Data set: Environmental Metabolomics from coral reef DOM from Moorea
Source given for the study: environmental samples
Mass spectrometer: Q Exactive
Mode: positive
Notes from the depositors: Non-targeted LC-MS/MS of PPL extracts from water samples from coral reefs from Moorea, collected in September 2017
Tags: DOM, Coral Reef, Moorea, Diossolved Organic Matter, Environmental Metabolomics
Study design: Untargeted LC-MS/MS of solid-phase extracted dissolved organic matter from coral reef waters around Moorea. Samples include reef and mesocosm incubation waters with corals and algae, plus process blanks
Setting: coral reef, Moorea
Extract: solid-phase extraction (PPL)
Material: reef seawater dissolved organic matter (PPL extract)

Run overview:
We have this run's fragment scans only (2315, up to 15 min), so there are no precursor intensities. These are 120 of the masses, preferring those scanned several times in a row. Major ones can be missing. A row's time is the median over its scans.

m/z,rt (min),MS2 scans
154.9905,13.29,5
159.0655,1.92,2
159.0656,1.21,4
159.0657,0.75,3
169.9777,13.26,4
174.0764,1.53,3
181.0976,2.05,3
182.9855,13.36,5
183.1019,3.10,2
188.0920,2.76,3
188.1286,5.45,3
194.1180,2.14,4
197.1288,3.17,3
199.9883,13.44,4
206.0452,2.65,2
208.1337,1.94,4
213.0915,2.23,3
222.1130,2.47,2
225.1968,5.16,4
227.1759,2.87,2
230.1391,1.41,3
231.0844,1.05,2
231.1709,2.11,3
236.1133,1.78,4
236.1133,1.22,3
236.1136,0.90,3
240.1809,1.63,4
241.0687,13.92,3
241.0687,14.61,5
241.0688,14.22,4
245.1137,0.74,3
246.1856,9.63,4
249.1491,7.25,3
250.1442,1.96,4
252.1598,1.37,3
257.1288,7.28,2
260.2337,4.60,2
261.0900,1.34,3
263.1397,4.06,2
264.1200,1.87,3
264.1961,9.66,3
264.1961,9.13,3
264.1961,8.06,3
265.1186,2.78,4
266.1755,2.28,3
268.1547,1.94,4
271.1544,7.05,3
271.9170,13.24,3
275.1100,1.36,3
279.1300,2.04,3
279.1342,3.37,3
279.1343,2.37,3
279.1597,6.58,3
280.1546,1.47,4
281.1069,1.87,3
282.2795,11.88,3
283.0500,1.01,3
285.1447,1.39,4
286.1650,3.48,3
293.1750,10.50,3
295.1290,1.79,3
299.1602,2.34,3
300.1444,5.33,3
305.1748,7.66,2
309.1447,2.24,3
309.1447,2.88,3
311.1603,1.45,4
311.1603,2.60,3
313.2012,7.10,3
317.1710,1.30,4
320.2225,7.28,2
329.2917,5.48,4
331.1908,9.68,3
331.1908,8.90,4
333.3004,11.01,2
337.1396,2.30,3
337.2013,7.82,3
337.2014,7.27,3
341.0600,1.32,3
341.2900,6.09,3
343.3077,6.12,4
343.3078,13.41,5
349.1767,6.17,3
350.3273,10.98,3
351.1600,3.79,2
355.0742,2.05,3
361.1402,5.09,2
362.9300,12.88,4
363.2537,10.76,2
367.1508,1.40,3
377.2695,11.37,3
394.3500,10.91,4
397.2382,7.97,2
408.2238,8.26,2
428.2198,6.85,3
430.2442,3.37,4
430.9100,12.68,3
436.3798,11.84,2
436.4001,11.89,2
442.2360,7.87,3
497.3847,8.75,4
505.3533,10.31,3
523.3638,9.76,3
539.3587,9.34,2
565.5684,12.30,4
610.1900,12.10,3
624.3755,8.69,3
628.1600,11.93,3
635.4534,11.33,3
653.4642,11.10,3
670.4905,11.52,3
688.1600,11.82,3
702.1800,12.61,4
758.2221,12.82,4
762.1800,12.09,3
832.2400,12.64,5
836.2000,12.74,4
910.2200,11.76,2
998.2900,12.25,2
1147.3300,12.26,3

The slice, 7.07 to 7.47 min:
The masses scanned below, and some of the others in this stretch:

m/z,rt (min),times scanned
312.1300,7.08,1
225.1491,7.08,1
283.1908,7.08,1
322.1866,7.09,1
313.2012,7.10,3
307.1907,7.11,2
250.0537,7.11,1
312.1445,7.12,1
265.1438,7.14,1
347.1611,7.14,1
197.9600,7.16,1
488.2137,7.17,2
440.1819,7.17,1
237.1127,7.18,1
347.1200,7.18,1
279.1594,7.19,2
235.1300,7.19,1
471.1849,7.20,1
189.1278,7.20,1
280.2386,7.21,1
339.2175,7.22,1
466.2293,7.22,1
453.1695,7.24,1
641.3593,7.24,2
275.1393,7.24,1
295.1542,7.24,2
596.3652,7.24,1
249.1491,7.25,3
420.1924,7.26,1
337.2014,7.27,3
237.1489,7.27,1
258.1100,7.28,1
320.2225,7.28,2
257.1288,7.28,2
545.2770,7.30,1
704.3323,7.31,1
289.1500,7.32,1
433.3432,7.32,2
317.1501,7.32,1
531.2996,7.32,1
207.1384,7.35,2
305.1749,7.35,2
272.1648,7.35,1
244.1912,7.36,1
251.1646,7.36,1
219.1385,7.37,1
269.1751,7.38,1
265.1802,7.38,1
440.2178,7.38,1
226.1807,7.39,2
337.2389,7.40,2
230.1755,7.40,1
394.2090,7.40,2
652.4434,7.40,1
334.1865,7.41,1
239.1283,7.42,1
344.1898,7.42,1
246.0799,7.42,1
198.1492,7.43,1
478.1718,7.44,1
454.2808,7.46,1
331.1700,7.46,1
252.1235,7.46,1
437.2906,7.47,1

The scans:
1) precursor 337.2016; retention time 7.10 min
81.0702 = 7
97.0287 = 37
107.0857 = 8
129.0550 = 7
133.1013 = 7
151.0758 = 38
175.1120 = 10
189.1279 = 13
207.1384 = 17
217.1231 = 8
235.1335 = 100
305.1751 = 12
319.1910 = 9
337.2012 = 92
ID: Ion formula C19H29O5+; adduct and structure open. Confidence 1.00.
Assigned peaks: 81.0702 C6H9+; 97.0287 C5H5O2+; 107.0857 C8H11+; 129.0550 C6H9O3+; 133.1013 C10H13+; 151.0758 C9H11O2+; 175.1120 C12H15O+; 189.1279 C13H17O+; 207.1384 C13H19O2+; 217.1231 C14H17O2+; 235.1335 C14H19O3+; 305.1751 C18H25O4+ (CH4O lost); 319.1910 C19H27O4+ (H2O lost); 337.2012 precursor

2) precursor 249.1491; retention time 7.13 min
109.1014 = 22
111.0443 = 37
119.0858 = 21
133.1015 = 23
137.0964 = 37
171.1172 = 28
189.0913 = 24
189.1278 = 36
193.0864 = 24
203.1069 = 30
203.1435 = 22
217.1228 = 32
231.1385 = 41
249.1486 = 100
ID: Ion formula C15H21O3+; adduct and structure open. Confidence 1.00.
Assigned peaks: 109.1014 C8H13+; 111.0443 C6H7O2+; 119.0858 C9H11+; 133.1015 C10H13+; 137.0964 C9H13O+; 171.1172 C13H15+ (C2H6O3 lost); 189.0913 C12H13O2+ (C3H8O lost); 189.1278 C13H17O+ (C2H4O2 lost); 193.0864 C11H13O3+ (C4H8 lost); 203.1069 C13H15O2+ (C2H6O lost); 203.1435 C14H19O+ (CH2O2 lost); 217.1228 C14H17O2+ (CH4O lost); 231.1385 C15H19O2+ (H2O lost); 249.1486 precursor

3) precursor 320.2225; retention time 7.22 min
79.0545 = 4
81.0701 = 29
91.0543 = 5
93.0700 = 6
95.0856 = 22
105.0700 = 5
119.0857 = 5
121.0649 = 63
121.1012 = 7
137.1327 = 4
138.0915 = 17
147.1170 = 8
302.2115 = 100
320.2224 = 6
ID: Level 3: related to the [M+H]+ ion of 3-hydroxydecanoyl tyramine, CCCCCCCC(O)CC(=O)NCCc1ccc(O)cc1, with +C (+12.0000 Da). 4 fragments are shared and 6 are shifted. Likely C19H29NO3, observed as [M+H]+. Treat the relationship as a lead only.
Assigned peaks: 79.0545 C6H7+; 81.0701 C6H9+; 91.0543 C7H7+; 93.0700 C7H9+; 95.0856 C7H11+; 105.0700 C8H9+; 119.0857 C9H11+; 121.0649 C8H9O+; 138.0915 C8H12NO+; 147.1170 C11H15+; 302.2115 C19H28NO2+ (H2O lost); 320.2224 precursor

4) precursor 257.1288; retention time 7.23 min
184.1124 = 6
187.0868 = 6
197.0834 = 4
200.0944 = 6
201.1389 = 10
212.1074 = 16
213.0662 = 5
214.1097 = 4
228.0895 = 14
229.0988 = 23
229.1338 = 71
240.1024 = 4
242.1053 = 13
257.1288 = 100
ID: Ion formula C15H17N2O2+; adduct and structure open. Confidence 1.00.
Assigned peaks: 184.1124 C13H14N+ (C2H3NO2 lost); 187.0868 C11H11N2O+ (C4H6O lost); 201.1389 C13H17N2+ (C2O2 lost); 212.1074 C14H14NO+ (CH3NO lost); 213.0662 C12H9N2O2+ (C3H8 lost); 228.0895 C13H12N2O2+•; 229.1338 C14H17N2O+ (CO lost); 240.1024 C15H14NO2+ (NH3 lost); 242.1053 C14H14N2O2+•; 257.1288 precursor

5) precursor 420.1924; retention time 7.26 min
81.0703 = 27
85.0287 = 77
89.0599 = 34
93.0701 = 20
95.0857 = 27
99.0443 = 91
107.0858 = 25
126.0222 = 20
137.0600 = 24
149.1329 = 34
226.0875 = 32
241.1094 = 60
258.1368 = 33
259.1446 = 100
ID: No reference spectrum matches. No formula scored well. Small ions: 149.1329 C11H17+, 137.0600 C8H9O2+, 107.0858 C8H11+, 99.0443 C5H7O2+, 95.0857 C7H11+, 93.0701 C7H9+, 89.0599 C4H9O2+, 85.0287 C4H5O2+, 81.0703 C6H9+. Commonly read as 89.0599 (polyethylene glycol unit), though other structures fit.

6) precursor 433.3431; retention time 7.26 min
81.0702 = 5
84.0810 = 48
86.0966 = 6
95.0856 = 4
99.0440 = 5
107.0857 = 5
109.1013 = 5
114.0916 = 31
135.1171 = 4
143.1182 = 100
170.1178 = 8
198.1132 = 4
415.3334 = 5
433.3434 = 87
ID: Best ion formula, uncertain: C26H45N2O3+. Confidence 0.64.
Assigned peaks: 81.0702 C6H9+; 84.0810 C5H10N+; 86.0966 C5H12N+; 95.0856 C7H11+; 99.0440 C5H7O2+; 107.0857 C8H11+; 109.1013 C8H13+; 114.0916 C6H12NO+; 143.1182 C7H15N2O+; 170.1178 C9H16NO2+; 415.3334 C26H43N2O2+ (H2O lost); 433.3434 precursor

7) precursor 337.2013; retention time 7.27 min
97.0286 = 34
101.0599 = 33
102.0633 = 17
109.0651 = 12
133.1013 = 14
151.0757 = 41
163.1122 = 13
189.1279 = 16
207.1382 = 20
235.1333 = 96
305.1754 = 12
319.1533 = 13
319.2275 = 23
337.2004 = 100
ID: Ion formula C19H29O5+; adduct and structure open. Confidence 0.99.
Assigned peaks: 97.0286 C5H5O2+; 101.0599 C5H9O2+; 109.0651 C7H9O+; 133.1013 C10H13+; 151.0757 C9H11O2+; 163.1122 C11H15O+; 189.1279 C13H17O+; 207.1382 C13H19O2+; 235.1333 C14H19O3+; 305.1754 C18H25O4+ (CH4O lost); 337.2004 precursor

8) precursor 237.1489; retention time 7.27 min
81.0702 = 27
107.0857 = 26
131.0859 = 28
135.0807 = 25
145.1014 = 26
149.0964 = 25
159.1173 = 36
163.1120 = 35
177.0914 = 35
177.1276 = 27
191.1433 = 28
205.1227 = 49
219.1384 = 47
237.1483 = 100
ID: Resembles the [M+H-H2O]+ spectrum of Walleminone (C=C1CC(O)C(O)C(C)C(=O)CC2C1CC2(C)C, m/z 235.1693); the precursor differs by +O -CH2. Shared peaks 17, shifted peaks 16. Ion formula C14H21O3+. The link is tentative.
Assigned peaks: 81.0702 C6H9+; 107.0857 C8H11+; 131.0859 C10H11+; 135.0807 C9H11O+; 145.1014 C11H13+ (C3H8O3 lost); 149.0964 C10H13O+ (C4H8O2 lost); 159.1173 C12H15+ (C2H6O3 lost); 163.1120 C11H15O+ (C3H6O2 lost); 177.0914 C11H13O2+ (C3H8O lost); 177.1276 C12H17O+ (C2H4O2 lost); 191.1433 C13H19O+ (CH2O2 lost); 219.1384 C14H19O2+ (H2O lost); 237.1483 precursor

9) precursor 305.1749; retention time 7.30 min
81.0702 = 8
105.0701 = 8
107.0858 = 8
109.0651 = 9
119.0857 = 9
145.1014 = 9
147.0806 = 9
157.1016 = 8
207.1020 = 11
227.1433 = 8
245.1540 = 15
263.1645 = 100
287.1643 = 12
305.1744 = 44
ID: Ion formula C18H25O4+; adduct and structure open. Confidence 1.00.
Assigned peaks: 81.0702 C6H9+; 105.0701 C8H9+; 107.0858 C8H11+; 109.0651 C7H9O+; 119.0857 C9H11+; 145.1014 C11H13+; 147.0806 C10H11O+; 157.1016 C12H13+; 207.1020 C12H15O3+ (C6H10O lost); 227.1433 C16H19O+ (C2H6O3 lost); 245.1540 C16H21O2+ (C2H4O2 lost); 263.1645 C16H23O3+ (C2H2O lost); 287.1643 C18H23O3+ (H2O lost); 305.1744 precursor

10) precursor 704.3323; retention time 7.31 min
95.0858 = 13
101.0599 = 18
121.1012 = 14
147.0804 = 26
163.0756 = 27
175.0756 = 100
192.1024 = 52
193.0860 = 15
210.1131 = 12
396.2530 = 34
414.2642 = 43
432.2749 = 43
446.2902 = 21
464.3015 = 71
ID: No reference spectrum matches. Candidate ion formulas, none certain: C33H54NO13S+, score 0.11. Small ions: 147.0804 C10H11O+, 121.1012 C9H13+, 101.0599 C5H9O2+, 95.0858 C7H11+.

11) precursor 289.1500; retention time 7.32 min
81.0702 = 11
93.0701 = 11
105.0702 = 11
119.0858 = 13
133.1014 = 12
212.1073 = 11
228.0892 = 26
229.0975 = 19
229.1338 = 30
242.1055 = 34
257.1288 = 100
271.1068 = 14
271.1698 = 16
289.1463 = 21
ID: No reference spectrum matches. No formula scored well. Small ions: 81.0702 C6H9+.

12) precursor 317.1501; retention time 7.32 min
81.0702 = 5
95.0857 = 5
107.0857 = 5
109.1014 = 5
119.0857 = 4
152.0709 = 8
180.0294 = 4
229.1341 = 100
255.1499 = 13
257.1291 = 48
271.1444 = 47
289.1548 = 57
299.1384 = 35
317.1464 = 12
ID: C17H21N2O4+; most likely C17H20N2O4 as [M+H]+. No structure assigned. Confidence 0.84. Class: Tetrapyrroles and derivatives.
Assigned peaks: 81.0702 C6H9+; 95.0857 C7H11+; 107.0857 C8H11+; 109.1014 C8H13+; 119.0857 C9H11+; 152.0709 C8H10NO2+; 180.0294 C8H6NO4+; 229.1341 C14H17N2O+ (C3H4O3 lost); 255.1499 C16H19N2O+ (CH2O3 lost); 257.1291 C15H17N2O2+ (C2H4O2 lost); 271.1444 C16H19N2O2+ (CH2O2 lost); 289.1548 C16H21N2O3+ (CO lost); 317.1464 precursor
Candidates for C17H20N2O4 [M+H]+, with the chance of each: 0.11 CCC1=C(C)C(=O)NC1=Cc1[nH]c(C=O)c(CCC(=O)O)c1C (in silico); 0.05 CCC1=C(C)C(=Cc2[nH]c(C=O)c(CCC(=O)O)c2C)NC1=O (in silico); 0.84 something else

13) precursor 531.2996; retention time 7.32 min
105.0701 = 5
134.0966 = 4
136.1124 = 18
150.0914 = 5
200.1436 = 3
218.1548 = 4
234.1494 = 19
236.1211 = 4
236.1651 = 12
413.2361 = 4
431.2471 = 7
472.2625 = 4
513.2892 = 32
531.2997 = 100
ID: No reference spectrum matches. Candidate ion formulas, none certain: C29H44N2O5P+, score 0.42; C30H44ClN2O4+, score 0.21. Neutral losses: H2O to 513.2892. Small ions: 150.0914 C9H12NO+, 136.1124 C9H14N+, 134.0966 C9H12N+, 105.0701 C8H9+.

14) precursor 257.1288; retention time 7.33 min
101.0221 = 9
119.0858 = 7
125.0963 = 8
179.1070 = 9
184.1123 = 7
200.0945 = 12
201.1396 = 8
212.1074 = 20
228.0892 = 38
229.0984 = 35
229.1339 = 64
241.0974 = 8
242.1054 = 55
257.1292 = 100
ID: Ion formula C15H17N2O2+; adduct and structure open. May be an in-source fragment. Confidence 1.00.
Assigned peaks: 119.0858 C9H11+; 125.0963 C8H13O+; 179.1070 C11H15O2+ (C4H2N2 lost); 184.1123 C13H14N+ (C2H3NO2 lost); 200.0945 C12H12N2O+•; 201.1396 C13H17N2+ (C2O2 lost); 212.1074 C14H14NO+ (CH3NO lost); 228.0892 C13H12N2O2+•; 229.0984 C13H13N2O2+ (C2H4 lost); 229.1339 C14H17N2O+ (CO lost); 241.0974 C14H13N2O2+ (CH4 lost); 242.1054 C14H14N2O2+•; 257.1292 precursor

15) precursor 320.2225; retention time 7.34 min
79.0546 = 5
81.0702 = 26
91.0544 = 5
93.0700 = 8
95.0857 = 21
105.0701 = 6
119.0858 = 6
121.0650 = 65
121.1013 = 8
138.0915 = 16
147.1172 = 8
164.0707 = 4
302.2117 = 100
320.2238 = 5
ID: Level 3: related to FA 11:1;O amide of phenethylamine, with +O (+15.9949 Da). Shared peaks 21, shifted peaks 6. That gives C19H29NO3 ([M+H]+). Probably an extra oxygen (hydroxylated or oxidized form); the site is not known. The formula is firmer than the structure.
Assigned peaks: 79.0546 C6H7+; 81.0702 C6H9+; 91.0544 C7H7+; 93.0700 C7H9+; 95.0857 C7H11+; 105.0701 C8H9+; 119.0858 C9H11+; 121.0650 C8H9O+; 121.1013 C9H13+; 138.0915 C8H12NO+; 147.1172 C11H15+; 164.0707 C9H10NO2+; 302.2117 C19H28NO2+ (H2O lost); 320.2238 precursor

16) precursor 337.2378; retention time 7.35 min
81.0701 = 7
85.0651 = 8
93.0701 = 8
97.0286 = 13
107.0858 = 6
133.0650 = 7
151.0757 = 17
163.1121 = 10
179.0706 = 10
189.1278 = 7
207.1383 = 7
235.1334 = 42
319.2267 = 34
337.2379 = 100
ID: Ion formula C20H33O4+; adduct and structure open. Confidence 0.98.
Assigned peaks: 81.0701 C6H9+; 85.0651 C5H9O+; 93.0701 C7H9+; 97.0286 C5H5O2+; 107.0858 C8H11+; 133.0650 C9H9O+; 151.0757 C9H11O2+; 163.1121 C11H15O+; 179.0706 C10H11O3+; 189.1278 C13H17O+; 207.1383 C13H19O2+; 235.1334 C14H19O3+; 319.2267 C20H31O3+ (H2O lost); 337.2379 precursor

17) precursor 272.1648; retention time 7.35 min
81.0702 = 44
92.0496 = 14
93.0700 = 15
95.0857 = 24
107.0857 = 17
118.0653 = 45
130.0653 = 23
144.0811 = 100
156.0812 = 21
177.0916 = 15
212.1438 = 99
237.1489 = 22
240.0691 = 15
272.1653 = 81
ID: C17H22NO2+; most likely C17H21NO2 as [M+H]+. No structure assigned. Confidence 0.79.
Assigned peaks: 81.0702 C6H9+; 92.0496 C6H6N+; 93.0700 C7H9+; 95.0857 C7H11+; 107.0857 C8H11+; 118.0653 C8H8N+; 130.0653 C9H8N+; 144.0811 C10H10N+; 156.0812 C11H10N+; 177.0916 C11H13O2+ (C6H9N lost); 212.1438 C15H18N+ (C2H4O2 lost); 272.1653 precursor

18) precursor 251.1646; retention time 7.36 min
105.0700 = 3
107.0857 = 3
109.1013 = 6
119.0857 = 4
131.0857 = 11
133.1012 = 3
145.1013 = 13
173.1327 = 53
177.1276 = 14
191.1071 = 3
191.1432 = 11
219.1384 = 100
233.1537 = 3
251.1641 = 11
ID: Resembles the [M+H]+ spectrum of Methyl jasmonate (CCC=CCC1C(=O)CCC1CC(=O)OC, m/z 225.1485); the precursor differs by +C2H2. 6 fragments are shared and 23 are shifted. So [M+H]+ of C15H22O3. Probably C2H2 more (two carbons and a double bond); the site is not known. The scaffold is a hypothesis.
Assigned peaks: 105.0700 C8H9+; 107.0857 C8H11+; 109.1013 C8H13+; 119.0857 C9H11+; 131.0857 C10H11+; 133.1012 C10H13+; 145.1013 C11H13+; 173.1327 C13H17+ (C2H6O3 lost); 177.1276 C12H17O+ (C3H6O2 lost); 191.1071 C12H15O2+ (C3H8O lost); 191.1432 C13H19O+ (C2H4O2 lost); 219.1384 C14H19O2+ (CH4O lost); 233.1537 C15H21O2+ (H2O lost); 251.1641 precursor

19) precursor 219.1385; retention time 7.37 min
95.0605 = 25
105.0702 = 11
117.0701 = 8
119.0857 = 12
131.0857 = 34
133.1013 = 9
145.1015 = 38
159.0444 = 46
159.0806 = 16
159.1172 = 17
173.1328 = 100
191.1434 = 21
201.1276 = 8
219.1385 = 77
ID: Ion formula C14H19O2+; adduct and structure open. Confidence 1.00.
Assigned peaks: 105.0702 C8H9+; 117.0701 C9H9+; 119.0857 C9H11+; 131.0857 C10H11+ (C4H8O2 lost); 133.1013 C10H13+ (C4H6O2 lost); 145.1015 C11H13+ (C3H6O2 lost); 159.0806 C11H11O+ (C3H8O lost); 159.1172 C12H15+ (C2H4O2 lost); 173.1328 C13H17+ (CH2O2 lost); 191.1434 C13H19O+ (CO lost); 201.1276 C14H17O+ (H2O lost); 219.1385 precursor

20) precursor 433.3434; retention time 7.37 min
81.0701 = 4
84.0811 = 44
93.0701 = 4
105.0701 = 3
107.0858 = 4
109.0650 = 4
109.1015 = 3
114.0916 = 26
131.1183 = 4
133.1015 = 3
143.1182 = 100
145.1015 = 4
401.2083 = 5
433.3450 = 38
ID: Best ion formula, uncertain: C26H45N2O3+. Confidence 0.64.
Assigned peaks: 84.0811 C5H10N+; 107.0858 C8H11+; 114.0916 C6H12NO+; 131.1183 C6H15N2O+; 143.1182 C7H15N2O+; 433.3450 precursor

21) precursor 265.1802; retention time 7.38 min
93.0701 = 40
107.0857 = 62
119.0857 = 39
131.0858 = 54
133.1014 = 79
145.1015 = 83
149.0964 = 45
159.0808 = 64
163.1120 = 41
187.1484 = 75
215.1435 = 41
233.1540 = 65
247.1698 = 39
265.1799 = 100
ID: Ion formula C16H25O3+; adduct and structure open. Confidence 1.00.
Assigned peaks: 93.0701 C7H9+; 107.0857 C8H11+; 119.0857 C9H11+; 131.0858 C10H11+; 133.1014 C10H13+; 145.1015 C11H13+; 149.0964 C10H13O+; 163.1120 C11H15O+; 187.1484 C14H19+ (C2H6O3 lost); 215.1435 C15H19O+; 233.1540 C15H21O2+ (CH4O lost); 247.1698 C16H23O2+ (H2O lost); 265.1799 precursor

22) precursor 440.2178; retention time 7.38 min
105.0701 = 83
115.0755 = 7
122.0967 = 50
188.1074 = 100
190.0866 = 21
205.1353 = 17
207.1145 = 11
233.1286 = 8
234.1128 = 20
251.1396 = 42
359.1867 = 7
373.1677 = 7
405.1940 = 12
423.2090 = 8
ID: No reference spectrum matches. No formula scored well. Small ions: 122.0967 C8H12N+, 115.0755 C6H11O2+, 105.0701 C8H9+.

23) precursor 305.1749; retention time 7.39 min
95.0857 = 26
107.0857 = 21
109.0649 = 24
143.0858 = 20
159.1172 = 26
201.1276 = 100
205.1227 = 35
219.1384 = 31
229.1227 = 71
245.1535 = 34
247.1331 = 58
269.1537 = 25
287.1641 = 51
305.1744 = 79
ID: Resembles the [M+H-2H2O]+ spectrum of Dihydroartemisinin (CC1CCC2C(C)C(O)OC3OC4(C)CCC1C32OO4, m/z 249.1485); the precursor differs by +C3H4O. (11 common, 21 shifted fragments) Ion formula C18H25O4+. The link is tentative.
Assigned peaks: 95.0857 C7H11+; 107.0857 C8H11+; 109.0649 C7H9O+; 143.0858 C11H11+; 201.1276 C14H17O+; 205.1227 C13H17O2+; 219.1384 C14H19O2+ (C4H6O2 lost); 229.1227 C15H17O2+ (C3H8O2 lost); 245.1535 C16H21O2+ (C2H4O2 lost); 247.1331 C15H19O3+ (C3H6O lost); 269.1537 C18H21O2+ (2 H2O lost); 287.1641 C18H23O3+ (H2O lost); 305.1744 precursor

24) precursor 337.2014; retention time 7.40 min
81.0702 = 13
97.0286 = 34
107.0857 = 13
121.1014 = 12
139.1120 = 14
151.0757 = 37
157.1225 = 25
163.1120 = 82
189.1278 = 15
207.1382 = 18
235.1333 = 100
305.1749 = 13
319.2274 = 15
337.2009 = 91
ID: Ion formula C19H29O5+; adduct and structure open. Confidence 1.00.
Assigned peaks: 81.0702 C6H9+; 97.0286 C5H5O2+; 107.0857 C8H11+; 121.1014 C9H13+; 139.1120 C9H15O+; 151.0757 C9H11O2+; 157.1225 C9H17O2+; 163.1120 C11H15O+; 189.1278 C13H17O+; 207.1382 C13H19O2+; 235.1333 C14H19O3+; 305.1749 C18H25O4+ (CH4O lost); 337.2009 precursor

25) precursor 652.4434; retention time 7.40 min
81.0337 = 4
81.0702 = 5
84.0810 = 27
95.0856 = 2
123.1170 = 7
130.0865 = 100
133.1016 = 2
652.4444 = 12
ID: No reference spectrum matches. Candidate ion formulas, none certain: C36H62NO9+, score 0.83. Assuming C36H62NO9+: fragments: 123.1170 C9H15+, 81.0702 C6H9+, 81.0337 C5H5O+.

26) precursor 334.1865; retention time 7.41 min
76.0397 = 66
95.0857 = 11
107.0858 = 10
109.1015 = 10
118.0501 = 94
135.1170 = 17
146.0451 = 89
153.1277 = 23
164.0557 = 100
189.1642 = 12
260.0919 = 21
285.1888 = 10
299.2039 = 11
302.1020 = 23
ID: C15H28NO7+; most likely C15H27NO7 as [M+H]+. No structure assigned. Confidence 0.97.
Assigned peaks: 76.0397 C2H6NO2+; 95.0857 C7H11+; 107.0858 C8H11+; 109.1015 C8H13+; 118.0501 C4H8NO3+; 135.1170 C10H15+; 146.0451 C5H8NO4+; 153.1277 C10H17O+; 164.0557 C5H10NO5+; 189.1642 C14H21+

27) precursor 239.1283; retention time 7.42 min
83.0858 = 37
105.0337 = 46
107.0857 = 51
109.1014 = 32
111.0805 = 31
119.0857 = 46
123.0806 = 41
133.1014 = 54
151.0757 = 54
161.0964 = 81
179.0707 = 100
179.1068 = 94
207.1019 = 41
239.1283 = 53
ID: Ion formula C13H19O4+; adduct and structure open. Confidence 1.00.
Assigned peaks: 83.0858 C6H11+; 105.0337 C7H5O+; 107.0857 C8H11+; 109.1014 C8H13+; 111.0805 C7H11O+; 119.0857 C9H11+; 123.0806 C8H11O+; 133.1014 C10H13+; 151.0757 C9H11O2+ (C4H8O2 lost); 161.0964 C11H13O+ (C2H6O3 lost); 179.0707 C10H11O3+ (C3H8O lost); 179.1068 C11H15O2+ (C2H4O2 lost); 207.1019 C12H15O3+ (CH4O lost); 239.1283 precursor

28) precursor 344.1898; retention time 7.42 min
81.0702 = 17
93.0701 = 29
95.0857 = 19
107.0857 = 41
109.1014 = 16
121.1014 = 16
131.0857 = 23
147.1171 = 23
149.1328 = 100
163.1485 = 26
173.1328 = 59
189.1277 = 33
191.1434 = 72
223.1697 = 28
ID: C17H30NO4S+; most likely C17H29NO4S as [M+H]+. No structure assigned. Confidence 0.84.
Assigned peaks: 81.0702 C6H9+; 93.0701 C7H9+; 95.0857 C7H11+; 107.0857 C8H11+; 109.1014 C8H13+; 121.1014 C9H13+; 131.0857 C10H11+; 147.1171 C11H15+; 149.1328 C11H17+; 163.1485 C12H19+; 173.1328 C13H17+; 189.1277 C13H17O+; 191.1434 C13H19O+; 223.1697 C14H23O2+

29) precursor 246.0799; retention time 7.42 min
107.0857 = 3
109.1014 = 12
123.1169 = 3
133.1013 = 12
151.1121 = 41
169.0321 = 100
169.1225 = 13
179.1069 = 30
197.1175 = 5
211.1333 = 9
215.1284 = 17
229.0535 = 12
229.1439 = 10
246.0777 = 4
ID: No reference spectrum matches. No formula scored well. Neutral losses: NH3 to 229.0535. Small ions: 151.1121 C10H15O+, 109.1014 C8H13+.

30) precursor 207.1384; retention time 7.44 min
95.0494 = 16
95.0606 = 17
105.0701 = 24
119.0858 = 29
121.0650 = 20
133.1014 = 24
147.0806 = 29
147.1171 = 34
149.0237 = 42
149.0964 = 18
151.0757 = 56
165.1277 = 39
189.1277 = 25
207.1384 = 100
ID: Ion formula C13H19O2+; adduct and structure open. Confidence 1.00.
Assigned peaks: 95.0494 C6H7O+; 105.0701 C8H9+; 119.0858 C9H11+ (C4H8O2 lost); 121.0650 C8H9O+ (C5H10O lost); 133.1014 C10H13+ (C3H6O2 lost); 147.0806 C10H11O+ (C3H8O lost); 147.1171 C11H15+ (C2H4O2 lost); 149.0964 C10H13O+ (C3H6O lost); 151.0757 C9H11O2+ (C4H8 lost); 165.1277 C11H17O+ (C2H2O lost); 189.1277 C13H17O+ (H2O lost); 207.1384 precursor

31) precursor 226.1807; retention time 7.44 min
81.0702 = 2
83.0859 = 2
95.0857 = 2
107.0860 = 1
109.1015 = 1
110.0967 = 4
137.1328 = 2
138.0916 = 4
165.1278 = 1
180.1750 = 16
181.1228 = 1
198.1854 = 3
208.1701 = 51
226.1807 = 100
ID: C13H24NO2+; most likely C13H23NO2 as [M+H]+. No structure assigned. Confidence 0.87.
Assigned peaks: 83.0859 C6H11+; 95.0857 C7H11+; 110.0967 C7H12N+; 138.0916 C8H12NO+ (C5H12O lost); 180.1750 C12H22N+ (CH2O2 lost); 198.1854 C12H24NO+ (CO lost); 208.1701 C13H22NO+ (H2O lost); 226.1807 precursor

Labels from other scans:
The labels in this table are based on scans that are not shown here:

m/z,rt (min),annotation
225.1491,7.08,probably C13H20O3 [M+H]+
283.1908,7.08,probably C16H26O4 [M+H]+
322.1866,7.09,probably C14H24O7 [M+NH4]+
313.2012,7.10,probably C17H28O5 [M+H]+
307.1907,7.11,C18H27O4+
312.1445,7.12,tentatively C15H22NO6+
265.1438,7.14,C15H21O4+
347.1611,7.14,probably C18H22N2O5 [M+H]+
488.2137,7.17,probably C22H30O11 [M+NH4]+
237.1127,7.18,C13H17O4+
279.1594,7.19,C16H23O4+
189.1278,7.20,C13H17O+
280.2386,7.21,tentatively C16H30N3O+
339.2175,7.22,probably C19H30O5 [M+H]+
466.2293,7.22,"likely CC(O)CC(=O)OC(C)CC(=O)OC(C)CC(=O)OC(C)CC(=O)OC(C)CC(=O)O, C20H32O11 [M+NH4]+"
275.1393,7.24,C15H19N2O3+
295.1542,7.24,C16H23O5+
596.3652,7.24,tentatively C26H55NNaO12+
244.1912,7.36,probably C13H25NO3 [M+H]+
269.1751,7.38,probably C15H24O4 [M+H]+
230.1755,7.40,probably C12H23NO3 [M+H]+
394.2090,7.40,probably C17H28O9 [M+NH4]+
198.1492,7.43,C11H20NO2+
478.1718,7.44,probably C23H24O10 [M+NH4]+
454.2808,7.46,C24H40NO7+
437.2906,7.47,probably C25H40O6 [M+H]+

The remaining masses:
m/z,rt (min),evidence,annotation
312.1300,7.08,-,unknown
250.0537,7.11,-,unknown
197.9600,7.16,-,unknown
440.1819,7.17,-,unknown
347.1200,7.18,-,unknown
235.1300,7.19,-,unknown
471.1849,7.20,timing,probably [M+Na]+ of the molecule that gives 466.2293 (C20H32O11)
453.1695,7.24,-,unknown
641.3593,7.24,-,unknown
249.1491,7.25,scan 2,C15H21O3+
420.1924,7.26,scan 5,unknown
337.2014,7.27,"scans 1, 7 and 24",C19H29O5+
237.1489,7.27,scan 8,C14H21O3+
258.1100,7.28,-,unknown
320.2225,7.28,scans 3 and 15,probably C19H29NO3 [M+H]+
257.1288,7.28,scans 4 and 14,C15H17N2O2+
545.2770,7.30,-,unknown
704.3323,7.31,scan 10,unknown
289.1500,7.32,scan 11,unknown
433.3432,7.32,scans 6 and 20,tentatively C26H45N2O3+
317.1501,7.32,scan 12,probably C17H20N2O4 [M+H]+
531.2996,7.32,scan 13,unknown
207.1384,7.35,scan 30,C13H19O2+
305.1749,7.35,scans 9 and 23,C18H25O4+
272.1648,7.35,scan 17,probably C17H21NO2 [M+H]+
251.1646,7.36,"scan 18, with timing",probably [M+H-H2O]+ of the molecule that gives 269.1751 (C15H24O4)
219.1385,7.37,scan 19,C14H19O2+
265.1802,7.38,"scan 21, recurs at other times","C16H25O3+ (perhaps background, or a peak's tail)"
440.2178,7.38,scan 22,unknown
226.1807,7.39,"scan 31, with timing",probably [M+H-H2O]+ of the molecule that gives 244.1912 (C13H25NO3)
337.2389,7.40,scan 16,C20H33O4+
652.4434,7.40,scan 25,unknown
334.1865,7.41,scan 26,probably C15H27NO7 [M+H]+
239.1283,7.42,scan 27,C13H19O4+
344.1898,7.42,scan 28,probably C17H29NO4S [M+H]+
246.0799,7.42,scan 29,unknown
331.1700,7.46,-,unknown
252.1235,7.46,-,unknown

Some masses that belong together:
- At 7.22 min, 2 masses probably come from one molecule, likely CC(O)CC(=O)OC(C)CC(=O)OC(C)CC(=O)OC(C)CC(=O)OC(C)CC(=O)O (C20H32O11): 466.2293 [M+NH4]+ and 471.1849 [M+Na]+.
- At 7.36 min, 2 masses probably come from one molecule, C13H25NO3: 244.1912 [M+H]+ and 226.1807 [M+H-H2O]+.
- At 7.38 min, 2 masses probably come from one molecule, C15H24O4: 269.1751 [M+H]+ and 251.1646 [M+H-H2O]+.